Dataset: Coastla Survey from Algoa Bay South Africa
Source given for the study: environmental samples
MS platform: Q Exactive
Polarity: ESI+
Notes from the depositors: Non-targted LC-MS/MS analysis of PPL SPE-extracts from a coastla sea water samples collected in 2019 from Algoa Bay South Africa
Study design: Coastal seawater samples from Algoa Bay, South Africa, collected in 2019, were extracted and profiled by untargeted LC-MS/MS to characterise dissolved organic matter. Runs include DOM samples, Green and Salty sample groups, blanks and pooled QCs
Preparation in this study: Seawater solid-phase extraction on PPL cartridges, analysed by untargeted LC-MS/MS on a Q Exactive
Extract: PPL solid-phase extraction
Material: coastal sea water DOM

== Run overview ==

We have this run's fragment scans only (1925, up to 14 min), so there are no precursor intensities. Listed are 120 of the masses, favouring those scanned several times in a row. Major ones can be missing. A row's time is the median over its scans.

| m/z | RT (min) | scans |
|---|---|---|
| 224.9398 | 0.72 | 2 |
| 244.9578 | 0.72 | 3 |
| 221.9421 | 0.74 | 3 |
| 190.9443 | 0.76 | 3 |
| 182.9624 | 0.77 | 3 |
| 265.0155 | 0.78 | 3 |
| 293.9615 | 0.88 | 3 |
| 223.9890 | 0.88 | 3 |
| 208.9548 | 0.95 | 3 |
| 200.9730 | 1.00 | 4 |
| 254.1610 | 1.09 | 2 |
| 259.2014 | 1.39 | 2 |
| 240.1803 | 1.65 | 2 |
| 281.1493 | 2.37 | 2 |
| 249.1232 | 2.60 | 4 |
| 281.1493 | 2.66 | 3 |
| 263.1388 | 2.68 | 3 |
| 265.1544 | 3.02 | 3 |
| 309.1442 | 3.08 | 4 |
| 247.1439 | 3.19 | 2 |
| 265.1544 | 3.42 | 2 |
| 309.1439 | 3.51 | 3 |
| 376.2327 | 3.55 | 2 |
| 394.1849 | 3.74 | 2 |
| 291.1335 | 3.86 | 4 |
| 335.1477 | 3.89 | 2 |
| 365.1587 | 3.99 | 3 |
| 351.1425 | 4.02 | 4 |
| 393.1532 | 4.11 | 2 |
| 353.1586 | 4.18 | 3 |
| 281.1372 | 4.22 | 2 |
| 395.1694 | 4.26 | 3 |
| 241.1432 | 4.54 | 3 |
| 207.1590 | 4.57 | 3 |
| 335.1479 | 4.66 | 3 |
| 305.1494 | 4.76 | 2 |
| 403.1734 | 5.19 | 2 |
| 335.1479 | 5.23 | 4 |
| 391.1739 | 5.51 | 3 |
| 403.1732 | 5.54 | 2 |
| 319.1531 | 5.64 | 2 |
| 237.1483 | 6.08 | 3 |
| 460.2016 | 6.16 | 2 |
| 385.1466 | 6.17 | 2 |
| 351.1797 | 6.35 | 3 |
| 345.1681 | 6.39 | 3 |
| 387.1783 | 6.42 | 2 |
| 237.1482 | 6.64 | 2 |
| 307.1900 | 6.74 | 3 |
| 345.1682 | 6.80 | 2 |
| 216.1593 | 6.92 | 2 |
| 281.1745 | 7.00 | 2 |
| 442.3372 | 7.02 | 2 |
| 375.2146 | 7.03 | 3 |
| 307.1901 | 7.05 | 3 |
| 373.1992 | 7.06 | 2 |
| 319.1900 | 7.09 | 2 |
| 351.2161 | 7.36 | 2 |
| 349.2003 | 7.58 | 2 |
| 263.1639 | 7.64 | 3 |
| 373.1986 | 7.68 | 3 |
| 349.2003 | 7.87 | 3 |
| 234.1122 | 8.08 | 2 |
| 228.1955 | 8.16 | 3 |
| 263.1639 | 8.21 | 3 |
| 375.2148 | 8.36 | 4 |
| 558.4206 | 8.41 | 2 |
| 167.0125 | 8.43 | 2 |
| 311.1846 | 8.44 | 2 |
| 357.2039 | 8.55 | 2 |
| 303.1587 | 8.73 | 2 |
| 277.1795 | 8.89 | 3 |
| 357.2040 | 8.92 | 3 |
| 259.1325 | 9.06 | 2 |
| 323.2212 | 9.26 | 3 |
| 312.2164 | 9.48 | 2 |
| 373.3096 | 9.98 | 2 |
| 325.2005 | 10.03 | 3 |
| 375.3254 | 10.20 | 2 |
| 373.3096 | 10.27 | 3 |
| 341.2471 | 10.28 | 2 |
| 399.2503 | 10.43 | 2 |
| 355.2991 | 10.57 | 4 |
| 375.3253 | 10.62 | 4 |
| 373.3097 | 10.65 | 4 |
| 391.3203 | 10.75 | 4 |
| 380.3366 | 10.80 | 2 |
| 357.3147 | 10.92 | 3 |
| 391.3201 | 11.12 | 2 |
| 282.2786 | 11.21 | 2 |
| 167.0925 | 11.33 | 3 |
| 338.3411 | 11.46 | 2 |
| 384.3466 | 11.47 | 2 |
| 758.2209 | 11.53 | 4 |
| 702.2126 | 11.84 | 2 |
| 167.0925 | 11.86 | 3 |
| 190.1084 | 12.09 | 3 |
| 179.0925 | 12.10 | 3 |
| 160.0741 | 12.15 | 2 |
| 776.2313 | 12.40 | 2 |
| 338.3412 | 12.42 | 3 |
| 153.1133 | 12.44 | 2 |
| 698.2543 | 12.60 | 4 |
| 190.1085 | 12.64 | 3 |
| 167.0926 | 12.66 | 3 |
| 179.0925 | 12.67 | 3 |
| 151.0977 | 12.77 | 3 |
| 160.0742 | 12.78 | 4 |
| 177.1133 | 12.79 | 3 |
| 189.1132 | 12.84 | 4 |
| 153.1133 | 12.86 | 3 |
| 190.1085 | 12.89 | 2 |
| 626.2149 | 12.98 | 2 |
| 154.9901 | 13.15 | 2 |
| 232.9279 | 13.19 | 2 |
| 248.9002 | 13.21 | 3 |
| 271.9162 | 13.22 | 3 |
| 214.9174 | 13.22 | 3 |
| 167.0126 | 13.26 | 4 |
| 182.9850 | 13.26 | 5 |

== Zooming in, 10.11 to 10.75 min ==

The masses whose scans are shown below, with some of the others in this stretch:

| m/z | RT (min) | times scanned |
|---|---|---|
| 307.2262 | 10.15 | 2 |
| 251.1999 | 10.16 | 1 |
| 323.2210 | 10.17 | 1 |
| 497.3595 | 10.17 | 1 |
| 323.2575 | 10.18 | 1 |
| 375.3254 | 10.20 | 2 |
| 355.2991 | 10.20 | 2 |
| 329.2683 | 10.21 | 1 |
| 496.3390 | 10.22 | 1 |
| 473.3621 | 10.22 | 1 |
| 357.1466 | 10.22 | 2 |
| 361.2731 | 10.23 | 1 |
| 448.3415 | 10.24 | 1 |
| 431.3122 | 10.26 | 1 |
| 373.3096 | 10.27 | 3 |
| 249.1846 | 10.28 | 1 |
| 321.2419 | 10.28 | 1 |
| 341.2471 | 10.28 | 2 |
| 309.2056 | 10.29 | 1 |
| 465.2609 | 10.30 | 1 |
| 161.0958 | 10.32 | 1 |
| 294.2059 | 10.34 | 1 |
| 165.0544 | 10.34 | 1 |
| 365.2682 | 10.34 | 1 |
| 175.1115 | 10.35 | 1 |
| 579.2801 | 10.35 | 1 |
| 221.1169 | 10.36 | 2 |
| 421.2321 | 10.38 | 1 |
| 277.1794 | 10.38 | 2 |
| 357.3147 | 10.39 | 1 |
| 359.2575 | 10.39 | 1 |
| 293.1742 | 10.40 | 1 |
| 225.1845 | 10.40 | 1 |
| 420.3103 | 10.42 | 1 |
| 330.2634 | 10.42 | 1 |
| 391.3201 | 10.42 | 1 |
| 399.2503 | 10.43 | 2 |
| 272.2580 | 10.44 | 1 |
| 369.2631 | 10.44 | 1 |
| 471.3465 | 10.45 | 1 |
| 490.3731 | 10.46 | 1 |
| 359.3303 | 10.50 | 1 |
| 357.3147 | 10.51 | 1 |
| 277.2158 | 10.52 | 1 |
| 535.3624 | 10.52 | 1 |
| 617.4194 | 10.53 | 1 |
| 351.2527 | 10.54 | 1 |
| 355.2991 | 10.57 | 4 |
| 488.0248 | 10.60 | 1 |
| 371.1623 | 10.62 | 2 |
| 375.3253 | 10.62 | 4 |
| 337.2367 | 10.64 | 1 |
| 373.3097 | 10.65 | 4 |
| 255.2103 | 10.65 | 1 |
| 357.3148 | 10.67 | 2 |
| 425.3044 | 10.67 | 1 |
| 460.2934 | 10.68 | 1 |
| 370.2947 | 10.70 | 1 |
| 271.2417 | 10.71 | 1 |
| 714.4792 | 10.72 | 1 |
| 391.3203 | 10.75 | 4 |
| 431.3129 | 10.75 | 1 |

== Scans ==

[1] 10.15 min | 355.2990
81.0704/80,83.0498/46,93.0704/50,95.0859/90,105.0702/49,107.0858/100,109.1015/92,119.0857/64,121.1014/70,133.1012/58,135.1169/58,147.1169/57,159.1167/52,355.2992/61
Composition C25H39O+; not identified further. Confidence 0.99.
Peaks:
81.0704 C6H9+
83.0498 C5H7O+
93.0704 C7H9+
95.0859 C7H11+
105.0702 C8H9+
107.0858 C8H11+
109.1015 C8H13+
119.0857 C9H11+
135.1169 C10H15+
147.1169 C11H15+
355.2992 precursor

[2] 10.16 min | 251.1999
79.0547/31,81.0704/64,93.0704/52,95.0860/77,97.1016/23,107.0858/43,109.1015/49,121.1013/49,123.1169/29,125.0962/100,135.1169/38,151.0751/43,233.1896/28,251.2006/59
Composition C16H27O2+; not identified further. Confidence 1.00.
Peaks:
79.0547 C6H7+ (C10H20O2 lost)
81.0704 C6H9+ (C10H18O2 lost)
93.0704 C7H9+ (C9H18O2 lost)
95.0860 C7H11+ (C9H16O2 lost)
97.1016 C7H13+ (C9H14O2 lost)
107.0858 C8H11+ (C8H16O2 lost)
109.1015 C8H13+ (C8H14O2 lost)
123.1169 C9H15+ (C7H12O2 lost)
125.0962 C8H13O+ (C8H14O lost)
135.1169 C10H15+ (C6H12O2 lost)
151.0751 C9H11O2+ (C7H16 lost)
233.1896 C16H25O+ (H2O lost)
251.2006 precursor

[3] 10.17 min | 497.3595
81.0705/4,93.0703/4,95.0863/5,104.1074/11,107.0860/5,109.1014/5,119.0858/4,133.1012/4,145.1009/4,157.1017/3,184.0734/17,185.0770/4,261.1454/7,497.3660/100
By mass alone: 157.1017 C12H13+, 119.0858 C9H11+, 109.1014 C8H13+, 107.0860 C8H11+, 104.1074 C5H14NO+, 93.0703 C7H9+, 81.0705 C6H9+.

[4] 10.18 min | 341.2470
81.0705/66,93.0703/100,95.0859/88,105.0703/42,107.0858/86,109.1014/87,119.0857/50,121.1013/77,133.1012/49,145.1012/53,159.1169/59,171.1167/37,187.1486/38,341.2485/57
Composition C23H33O2+; not identified further. Confidence 1.00.
Peaks:
81.0705 C6H9+
93.0703 C7H9+
95.0859 C7H11+
105.0703 C8H9+
107.0858 C8H11+
109.1014 C8H13+
119.0857 C9H11+
171.1167 C13H15+ (C10H18O2 lost)
187.1486 C14H19+ (C9H14O2 lost)
341.2485 precursor

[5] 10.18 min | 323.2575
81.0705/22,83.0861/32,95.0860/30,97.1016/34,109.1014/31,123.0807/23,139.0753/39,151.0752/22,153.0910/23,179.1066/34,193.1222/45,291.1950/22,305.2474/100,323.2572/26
Composition C20H35O3+; not identified further. Confidence 0.99.
Peaks:
81.0705 C6H9+
83.0861 C6H11+
95.0860 C7H11+
97.1016 C7H13+
109.1014 C8H13+
123.0807 C8H11O+
139.0753 C8H11O2+ (C12H24O lost)
151.0752 C9H11O2+ (C11H24O lost)
153.0910 C9H13O2+ (C11H22O lost)
179.1066 C11H15O2+ (C9H20O lost)
193.1222 C12H17O2+ (C8H18O lost)
305.2474 C20H33O2+ (H2O lost)
323.2572 precursor

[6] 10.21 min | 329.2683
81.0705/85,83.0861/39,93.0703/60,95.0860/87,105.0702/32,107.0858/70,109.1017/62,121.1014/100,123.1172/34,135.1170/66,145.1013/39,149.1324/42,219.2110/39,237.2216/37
Composition C19H37O4+; not identified further. Confidence 1.00.
Peaks:
81.0705 C6H9+
83.0861 C6H11+
93.0703 C7H9+
95.0860 C7H11+
105.0702 C8H9+
107.0858 C8H11+
109.1017 C8H13+
123.1172 C9H15+
135.1170 C10H15+
149.1324 C11H17+
219.2110 C16H27+
237.2216 C16H29O+ (C3H8O3 lost)

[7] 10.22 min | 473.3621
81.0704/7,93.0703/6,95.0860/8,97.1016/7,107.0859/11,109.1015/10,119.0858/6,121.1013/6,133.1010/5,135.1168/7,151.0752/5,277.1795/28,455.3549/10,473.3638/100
Composition C30H49O4+; not identified further. Confidence 1.00.
Peaks:
81.0704 C6H9+
93.0703 C7H9+
95.0860 C7H11+
97.1016 C7H13+
107.0859 C8H11+
109.1015 C8H13+
119.0858 C9H11+
135.1168 C10H15+
151.0752 C9H11O2+
277.1795 C17H25O3+ (C13H24O lost)
473.3638 precursor

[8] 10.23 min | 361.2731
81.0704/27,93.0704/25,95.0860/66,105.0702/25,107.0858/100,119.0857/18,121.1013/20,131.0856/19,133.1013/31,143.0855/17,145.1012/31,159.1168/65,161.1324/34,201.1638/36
Likely formula C23H36O3 ([M+H]+, ion C23H37O3+). Confidence 0.78.
Peaks:
81.0704 C6H9+
93.0704 C7H9+
95.0860 C7H11+
105.0702 C8H9+
107.0858 C8H11+
119.0857 C9H11+
131.0856 C10H11+
143.0855 C11H11+
161.1324 C12H17+
201.1638 C15H21+ (C8H16O3 lost)

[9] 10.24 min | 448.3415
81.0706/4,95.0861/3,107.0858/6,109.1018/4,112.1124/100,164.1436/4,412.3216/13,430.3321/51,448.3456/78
Composition C27H46NO4+; not identified further. Confidence 1.00.
Peaks:
81.0706 C6H9+
107.0858 C8H11+
112.1124 C7H14N+
412.3216 C27H42NO2+ (2 H2O lost)
430.3321 C27H44NO3+ (H2O lost)
448.3456 precursor

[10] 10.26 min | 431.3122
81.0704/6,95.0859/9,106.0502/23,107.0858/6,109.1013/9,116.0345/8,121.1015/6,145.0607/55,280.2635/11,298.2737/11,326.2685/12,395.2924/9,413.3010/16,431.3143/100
Likely formula C22H42N2O6 ([M+H]+, ion C22H43N2O6+). Confidence 0.99.
Peaks:
81.0704 C6H9+
95.0859 C7H11+
106.0502 C3H8NO3+
107.0858 C8H11+
109.1013 C8H13+
116.0345 C4H6NO3+
145.0607 C5H9N2O3+
280.2635 C18H34NO+ (C4H9NO5 lost)
298.2737 C18H36NO2+ (C4H7NO4 lost)
326.2685 C19H36NO3+ (C3H7NO3 lost)
395.2924 C22H39N2O4+ (2 H2O lost)
413.3010 C22H41N2O5+ (H2O lost)
431.3143 precursor

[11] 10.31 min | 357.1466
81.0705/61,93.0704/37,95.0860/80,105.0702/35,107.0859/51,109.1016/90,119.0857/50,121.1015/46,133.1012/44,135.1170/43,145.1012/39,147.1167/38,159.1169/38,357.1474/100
By mass alone: 147.1167 C11H15+, 135.1170 C10H15+, 119.0857 C9H11+, 109.1016 C8H13+, 107.0859 C8H11+, 105.0702 C8H9+, 95.0860 C7H11+, 93.0704 C7H9+, 81.0705 C6H9+.

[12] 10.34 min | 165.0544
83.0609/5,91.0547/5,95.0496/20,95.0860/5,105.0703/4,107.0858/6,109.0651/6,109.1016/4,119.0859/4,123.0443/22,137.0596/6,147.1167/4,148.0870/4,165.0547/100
Composition C9H9O3+; not identified further. Confidence 1.00.
Peaks:
91.0547 C7H7+ (C2H2O3 lost)
95.0496 C6H7O+ (C3H2O2 lost)
109.0651 C7H9O+ (C2O2 lost)
123.0443 C7H7O2+ (C2H2O lost)
137.0596 C8H9O2+ (CO lost)
165.0547 precursor

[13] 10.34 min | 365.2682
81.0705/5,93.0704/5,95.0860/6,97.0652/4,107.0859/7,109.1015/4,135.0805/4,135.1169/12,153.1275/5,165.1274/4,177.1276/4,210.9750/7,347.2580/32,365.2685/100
Composition C22H37O4+; not identified further. Confidence 0.99.
Peaks:
81.0705 C6H9+
93.0704 C7H9+
95.0860 C7H11+
97.0652 C6H9O+
107.0859 C8H11+
109.1015 C8H13+
135.1169 C10H15+
153.1275 C10H17O+
165.1274 C11H17O+
177.1276 C12H17O+ (C10H20O3 lost)
347.2580 C22H35O3+ (H2O lost)
365.2685 precursor

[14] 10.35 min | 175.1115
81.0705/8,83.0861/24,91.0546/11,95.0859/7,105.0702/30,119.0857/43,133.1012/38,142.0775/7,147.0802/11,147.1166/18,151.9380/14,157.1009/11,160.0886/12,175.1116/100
Composition C12H15O+; not identified further. Confidence 1.00.
Peaks:
81.0705 C6H9+ (C6H6O lost)
83.0861 C6H11+ (C6H4O lost)
91.0546 C7H7+ (C5H8O lost)
95.0859 C7H11+ (C5H4O lost)
105.0702 C8H9+ (C4H6O lost)
119.0857 C9H11+ (C3H4O lost)
142.0775 C11H10+•
147.0802 C10H11O+ (C2H4 lost)
147.1166 C11H15+ (CO lost)
157.1009 C12H13+ (H2O lost)
160.0886 C11H12O+•
175.1116 precursor

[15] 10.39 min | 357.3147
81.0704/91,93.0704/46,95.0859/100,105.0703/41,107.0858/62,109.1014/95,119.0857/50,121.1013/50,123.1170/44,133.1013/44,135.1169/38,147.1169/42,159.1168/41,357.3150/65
Composition C25H41O+; not identified further. Confidence 0.99.
Peaks:
81.0704 C6H9+
93.0704 C7H9+
95.0859 C7H11+
105.0703 C8H9+
107.0858 C8H11+
109.1014 C8H13+
119.0857 C9H11+
123.1170 C9H15+
135.1169 C10H15+
147.1169 C11H15+
357.3150 precursor

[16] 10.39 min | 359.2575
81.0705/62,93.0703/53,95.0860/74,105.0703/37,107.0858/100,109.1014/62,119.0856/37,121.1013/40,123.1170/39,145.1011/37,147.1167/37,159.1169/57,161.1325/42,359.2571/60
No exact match. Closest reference: FA 20:5 ethyl ester ([M+H]+ 331.2632), shifted by +27.9949 (+CO). Ion C23H35O3+, neutral C23H34O3. The link is tentative.
Peaks:
81.0705 C6H9+
93.0703 C7H9+
95.0860 C7H11+
105.0703 C8H9+
107.0858 C8H11+
109.1014 C8H13+
119.0856 C9H11+
123.1170 C9H15+
147.1167 C11H15+
161.1325 C12H17+ (C11H18O3 lost)
359.2571 precursor

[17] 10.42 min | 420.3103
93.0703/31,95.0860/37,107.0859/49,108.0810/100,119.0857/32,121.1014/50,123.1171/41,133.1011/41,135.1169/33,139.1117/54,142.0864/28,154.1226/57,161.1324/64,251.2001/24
Ion formula probably C25H42NO4+. Confidence 0.78.
Peaks:
93.0703 C7H9+
95.0860 C7H11+
107.0859 C8H11+
108.0810 C7H10N+
119.0857 C9H11+
123.1171 C9H15+
135.1169 C10H15+
139.1117 C9H15O+
142.0864 C7H12NO2+
154.1226 C9H16NO+
161.1324 C12H17+
251.2001 C16H27O2+ (C9H15NO2 lost)

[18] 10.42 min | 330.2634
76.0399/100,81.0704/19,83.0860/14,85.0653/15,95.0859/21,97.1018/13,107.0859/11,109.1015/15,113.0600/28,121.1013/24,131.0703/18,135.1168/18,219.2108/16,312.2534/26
Formula C18H35NO4, ion [M+H]+. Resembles 3-hydroxyhexadecanoyl glycine (CCCCCCCCCCCCCC(O)CC(=O)NCC(=O)O) but not peak for peak; possibly an isomer. Chain, branch and double-bond positions are not determined.
Peaks:
76.0399 C2H6NO2+
81.0704 C6H9+
83.0860 C6H11+
95.0859 C7H11+
97.1018 C7H13+
107.0859 C8H11+
109.1015 C8H13+
135.1168 C10H15+
219.2108 C16H27+
312.2534 C18H34NO3+ (H2O lost)

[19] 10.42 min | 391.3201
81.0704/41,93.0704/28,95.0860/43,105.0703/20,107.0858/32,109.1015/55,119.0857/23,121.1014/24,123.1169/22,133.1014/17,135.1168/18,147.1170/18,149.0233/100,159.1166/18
Likely formula C25H42O3 ([M+H]+, ion C25H43O3+). Confidence 0.82.
Peaks:
81.0704 C6H9+
93.0704 C7H9+
95.0860 C7H11+
105.0703 C8H9+
107.0858 C8H11+
109.1015 C8H13+
119.0857 C9H11+
123.1169 C9H15+
135.1168 C10H15+
147.1170 C11H15+

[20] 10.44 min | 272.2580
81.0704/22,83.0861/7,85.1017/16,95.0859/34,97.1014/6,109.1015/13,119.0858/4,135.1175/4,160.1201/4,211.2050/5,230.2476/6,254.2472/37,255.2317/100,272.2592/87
Composition C16H34NO2+; not identified further. Confidence 1.00.
Peaks:
81.0704 C6H9+
83.0861 C6H11+ (C10H23NO2 lost)
85.1017 C6H13+ (C10H21NO2 lost)
95.0859 C7H11+
97.1014 C7H13+ (C9H21NO2 lost)
109.1015 C8H13+
230.2476 C14H32NO+ (C2H2O lost)
255.2317 C16H31O2+ (NH3 lost)
272.2592 precursor

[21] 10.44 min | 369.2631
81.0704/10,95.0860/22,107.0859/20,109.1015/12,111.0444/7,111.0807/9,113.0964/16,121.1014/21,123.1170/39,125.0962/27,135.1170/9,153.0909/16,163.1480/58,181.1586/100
Ion formula probably C21H37O5+. Confidence 0.82.
Peaks:
81.0704 C6H9+
95.0860 C7H11+
107.0859 C8H11+
109.1015 C8H13+
111.0444 C6H7O2+
111.0807 C7H11O+
113.0964 C7H13O+
123.1170 C9H15+
125.0962 C8H13O+
135.1170 C10H15+
153.0909 C9H13O2+
163.1480 C12H19+
181.1586 C12H21O+ (C9H16O4 lost)

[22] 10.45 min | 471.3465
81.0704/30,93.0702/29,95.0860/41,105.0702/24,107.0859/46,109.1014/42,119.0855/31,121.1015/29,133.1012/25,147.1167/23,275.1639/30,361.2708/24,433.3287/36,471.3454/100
Composition C30H47O4+; not identified further. Confidence 1.00.
Peaks:
81.0704 C6H9+
93.0702 C7H9+
95.0860 C7H11+
105.0702 C8H9+
107.0859 C8H11+
109.1014 C8H13+
119.0855 C9H11+
147.1167 C11H15+
275.1639 C17H23O3+ (C13H24O lost)
471.3454 precursor

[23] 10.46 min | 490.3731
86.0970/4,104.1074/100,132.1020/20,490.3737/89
Composition C26H52NO7+; not identified further. Confidence 0.99.
Peaks:
104.1074 C5H14NO+
132.1020 C6H14NO2+
490.3737 precursor

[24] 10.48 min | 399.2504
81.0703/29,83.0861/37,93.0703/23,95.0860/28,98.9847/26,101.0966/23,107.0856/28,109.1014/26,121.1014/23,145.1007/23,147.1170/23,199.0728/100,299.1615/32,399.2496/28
Ion formula probably C23H36NaO4+. Confidence 0.58.
Peaks:
81.0703 C6H9+
83.0861 C6H11+
93.0703 C7H9+
95.0860 C7H11+
101.0966 C6H13O+
107.0856 C8H11+
109.1014 C8H13+
147.1170 C11H15+
199.0728 C11H12NaO2+
299.1615 C17H24NaO3+ (C6H12O lost)
399.2496 precursor

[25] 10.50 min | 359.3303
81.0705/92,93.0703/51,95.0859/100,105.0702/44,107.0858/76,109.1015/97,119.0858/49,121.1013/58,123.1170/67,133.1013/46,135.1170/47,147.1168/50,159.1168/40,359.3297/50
Composition C25H43O+; not identified further. Confidence 0.99.
Peaks:
81.0705 C6H9+
93.0703 C7H9+
95.0859 C7H11+
105.0702 C8H9+
107.0858 C8H11+
109.1015 C8H13+
119.0858 C9H11+
123.1170 C9H15+
135.1170 C10H15+
147.1168 C11H15+
359.3297 precursor

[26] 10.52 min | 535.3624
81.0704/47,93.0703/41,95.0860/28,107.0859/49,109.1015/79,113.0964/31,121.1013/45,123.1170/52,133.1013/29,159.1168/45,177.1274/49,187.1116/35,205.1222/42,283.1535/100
Composition C31H51O7+; not identified further. Confidence 0.99.
Peaks:
81.0704 C6H9+
93.0703 C7H9+
95.0860 C7H11+
107.0859 C8H11+
109.1015 C8H13+
113.0964 C7H13O+
123.1170 C9H15+
177.1274 C12H17O+
187.1116 C13H15O+
205.1222 C13H17O2+
283.1535 C15H23O5+

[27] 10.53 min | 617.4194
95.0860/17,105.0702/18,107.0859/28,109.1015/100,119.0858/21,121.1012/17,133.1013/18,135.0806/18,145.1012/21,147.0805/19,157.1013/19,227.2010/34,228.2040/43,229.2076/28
Likely formula C40H56O5 ([M+H]+, ion C40H57O5+). Confidence 0.91.
Candidates for C40H56O5 [M+H]+, with the chance of each:
Fucoxanthinol, CC(C=C=C1C(C)(C)CC(O)CC1(C)O)=CC=CC(C)=CC=CC=C(C)C=CC=C(C)C(=O)CC12OC1(C)CC(O)CC2(C)C, p=0.44
Allenicmytiloxanthin, CC(C=C=C1C(C)(C)CC(O)CC1(C)O)=CC=CC(C)=CC=CC=C(C)C=CC=C(C)C(O)=CC(=O)C1(C)CC(O)CC1(C)C, p=0.05
CC(C=CC=C(C)C=CC12OC1(C)CC(O)CC2(C)C)=CC=CC=C(C)C=CC=C(C=C=C1C(C)(C)CC(O)CC1(C)O)CO, p=0.05
other, p=0.46
Peaks:
95.0860 C7H11+
105.0702 C8H9+
107.0859 C8H11+
109.1015 C8H13+
119.0858 C9H11+
147.0805 C10H11O+
157.1013 C12H13+
227.2010 C14H27O2+

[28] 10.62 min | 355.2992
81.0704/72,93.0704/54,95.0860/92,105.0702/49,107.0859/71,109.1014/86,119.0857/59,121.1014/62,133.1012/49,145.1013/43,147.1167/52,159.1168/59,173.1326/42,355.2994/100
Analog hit: a known compound | CC(C=O)=CCCC(C)C1CCC(C)C12CC=C(C)C(O)C2 | [M+H-H2O]+ | delta +68.0626 | +C5H8. That gives C25H39O+. The scaffold is a hypothesis.
Peaks:
81.0704 C6H9+
93.0704 C7H9+
95.0860 C7H11+
105.0702 C8H9+
107.0859 C8H11+
109.1014 C8H13+
119.0857 C9H11+
147.1167 C11H15+
173.1326 C13H17+ (C12H22O lost)
355.2994 precursor

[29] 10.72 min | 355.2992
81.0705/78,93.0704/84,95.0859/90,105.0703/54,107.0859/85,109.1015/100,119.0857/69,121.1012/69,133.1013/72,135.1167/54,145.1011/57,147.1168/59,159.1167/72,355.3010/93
Level 3: related to the [M+H-H2O]+ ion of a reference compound, CC(C=O)=CCCC(C)C1CCC(C)C12CC=C(C)C(O)C2, with +C5H8 (+68.0626 Da). That gives C25H39O+. Treat the relationship as a lead only.
Peaks:
81.0705 C6H9+
93.0704 C7H9+
95.0859 C7H11+
105.0703 C8H9+
107.0859 C8H11+
109.1015 C8H13+
119.0857 C9H11+
135.1167 C10H15+
147.1168 C11H15+
355.3010 precursor

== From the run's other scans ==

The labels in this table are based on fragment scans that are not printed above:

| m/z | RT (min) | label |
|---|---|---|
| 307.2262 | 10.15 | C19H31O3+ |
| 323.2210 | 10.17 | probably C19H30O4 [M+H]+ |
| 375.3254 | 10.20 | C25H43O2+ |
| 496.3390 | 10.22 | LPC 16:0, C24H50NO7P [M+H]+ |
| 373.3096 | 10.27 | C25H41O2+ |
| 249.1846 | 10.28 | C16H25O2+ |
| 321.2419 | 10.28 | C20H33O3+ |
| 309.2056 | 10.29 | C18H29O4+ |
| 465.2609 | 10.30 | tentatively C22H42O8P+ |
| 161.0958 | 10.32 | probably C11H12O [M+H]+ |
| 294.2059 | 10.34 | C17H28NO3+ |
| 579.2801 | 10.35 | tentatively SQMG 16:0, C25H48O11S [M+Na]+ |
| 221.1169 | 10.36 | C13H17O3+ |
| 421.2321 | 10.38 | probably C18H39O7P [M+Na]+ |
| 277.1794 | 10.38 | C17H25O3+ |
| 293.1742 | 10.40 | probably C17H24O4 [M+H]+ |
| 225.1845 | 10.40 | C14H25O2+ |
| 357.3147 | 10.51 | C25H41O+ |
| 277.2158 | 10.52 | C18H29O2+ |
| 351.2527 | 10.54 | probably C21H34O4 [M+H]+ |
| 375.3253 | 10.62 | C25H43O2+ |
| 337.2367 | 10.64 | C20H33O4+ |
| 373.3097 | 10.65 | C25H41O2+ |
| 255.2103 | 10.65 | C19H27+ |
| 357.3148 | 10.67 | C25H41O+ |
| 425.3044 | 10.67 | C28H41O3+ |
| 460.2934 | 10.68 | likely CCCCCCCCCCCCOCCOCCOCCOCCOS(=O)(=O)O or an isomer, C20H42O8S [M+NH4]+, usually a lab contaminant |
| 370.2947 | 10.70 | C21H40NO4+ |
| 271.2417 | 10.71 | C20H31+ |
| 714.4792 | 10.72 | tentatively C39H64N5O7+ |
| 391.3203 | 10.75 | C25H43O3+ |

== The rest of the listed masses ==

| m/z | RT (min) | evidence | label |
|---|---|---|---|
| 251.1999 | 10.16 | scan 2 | C16H27O2+ |
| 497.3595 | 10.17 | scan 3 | not assigned |
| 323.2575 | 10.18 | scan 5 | C20H35O3+ |
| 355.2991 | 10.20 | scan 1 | C25H39O+ |
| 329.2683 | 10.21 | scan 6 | C19H37O4+ |
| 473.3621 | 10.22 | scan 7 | C30H49O4+ |
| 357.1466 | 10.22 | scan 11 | not assigned |
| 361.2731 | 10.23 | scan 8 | probably C23H36O3 [M+H]+ |
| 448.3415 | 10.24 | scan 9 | C27H46NO4+ |
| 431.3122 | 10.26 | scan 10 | probably C22H42N2O6 [M+H]+ |
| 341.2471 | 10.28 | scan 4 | C23H33O2+ |
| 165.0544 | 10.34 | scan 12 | C9H9O3+ |
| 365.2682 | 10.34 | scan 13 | C22H37O4+ |
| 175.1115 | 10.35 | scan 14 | C12H15O+ |
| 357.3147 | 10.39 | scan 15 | C25H41O+ |
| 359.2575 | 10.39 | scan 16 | probably C23H34O3 [M+H]+ |
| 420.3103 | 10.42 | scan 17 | tentatively C25H42NO4+ |
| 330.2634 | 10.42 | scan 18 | tentatively 3-hydroxyhexadecanoyl glycine or an isomer, C18H35NO4 [M+H]+ |
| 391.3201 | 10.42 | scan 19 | probably C25H42O3 [M+H]+ |
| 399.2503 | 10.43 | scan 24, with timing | tentatively C23H36NaO4+, though it may just be [M+H]+ of the molecule that gives 421.2321 (C18H39O7P) |
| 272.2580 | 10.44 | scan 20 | C16H34NO2+ |
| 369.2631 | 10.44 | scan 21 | tentatively C21H37O5+ |
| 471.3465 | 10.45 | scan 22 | C30H47O4+ |
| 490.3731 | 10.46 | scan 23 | C26H52NO7+ |
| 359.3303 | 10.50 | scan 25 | C25H43O+ |
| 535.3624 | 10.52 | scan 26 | C31H51O7+ |
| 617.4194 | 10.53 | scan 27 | probably C40H56O5 [M+H]+ |
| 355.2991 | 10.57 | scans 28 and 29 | C25H39O+ |
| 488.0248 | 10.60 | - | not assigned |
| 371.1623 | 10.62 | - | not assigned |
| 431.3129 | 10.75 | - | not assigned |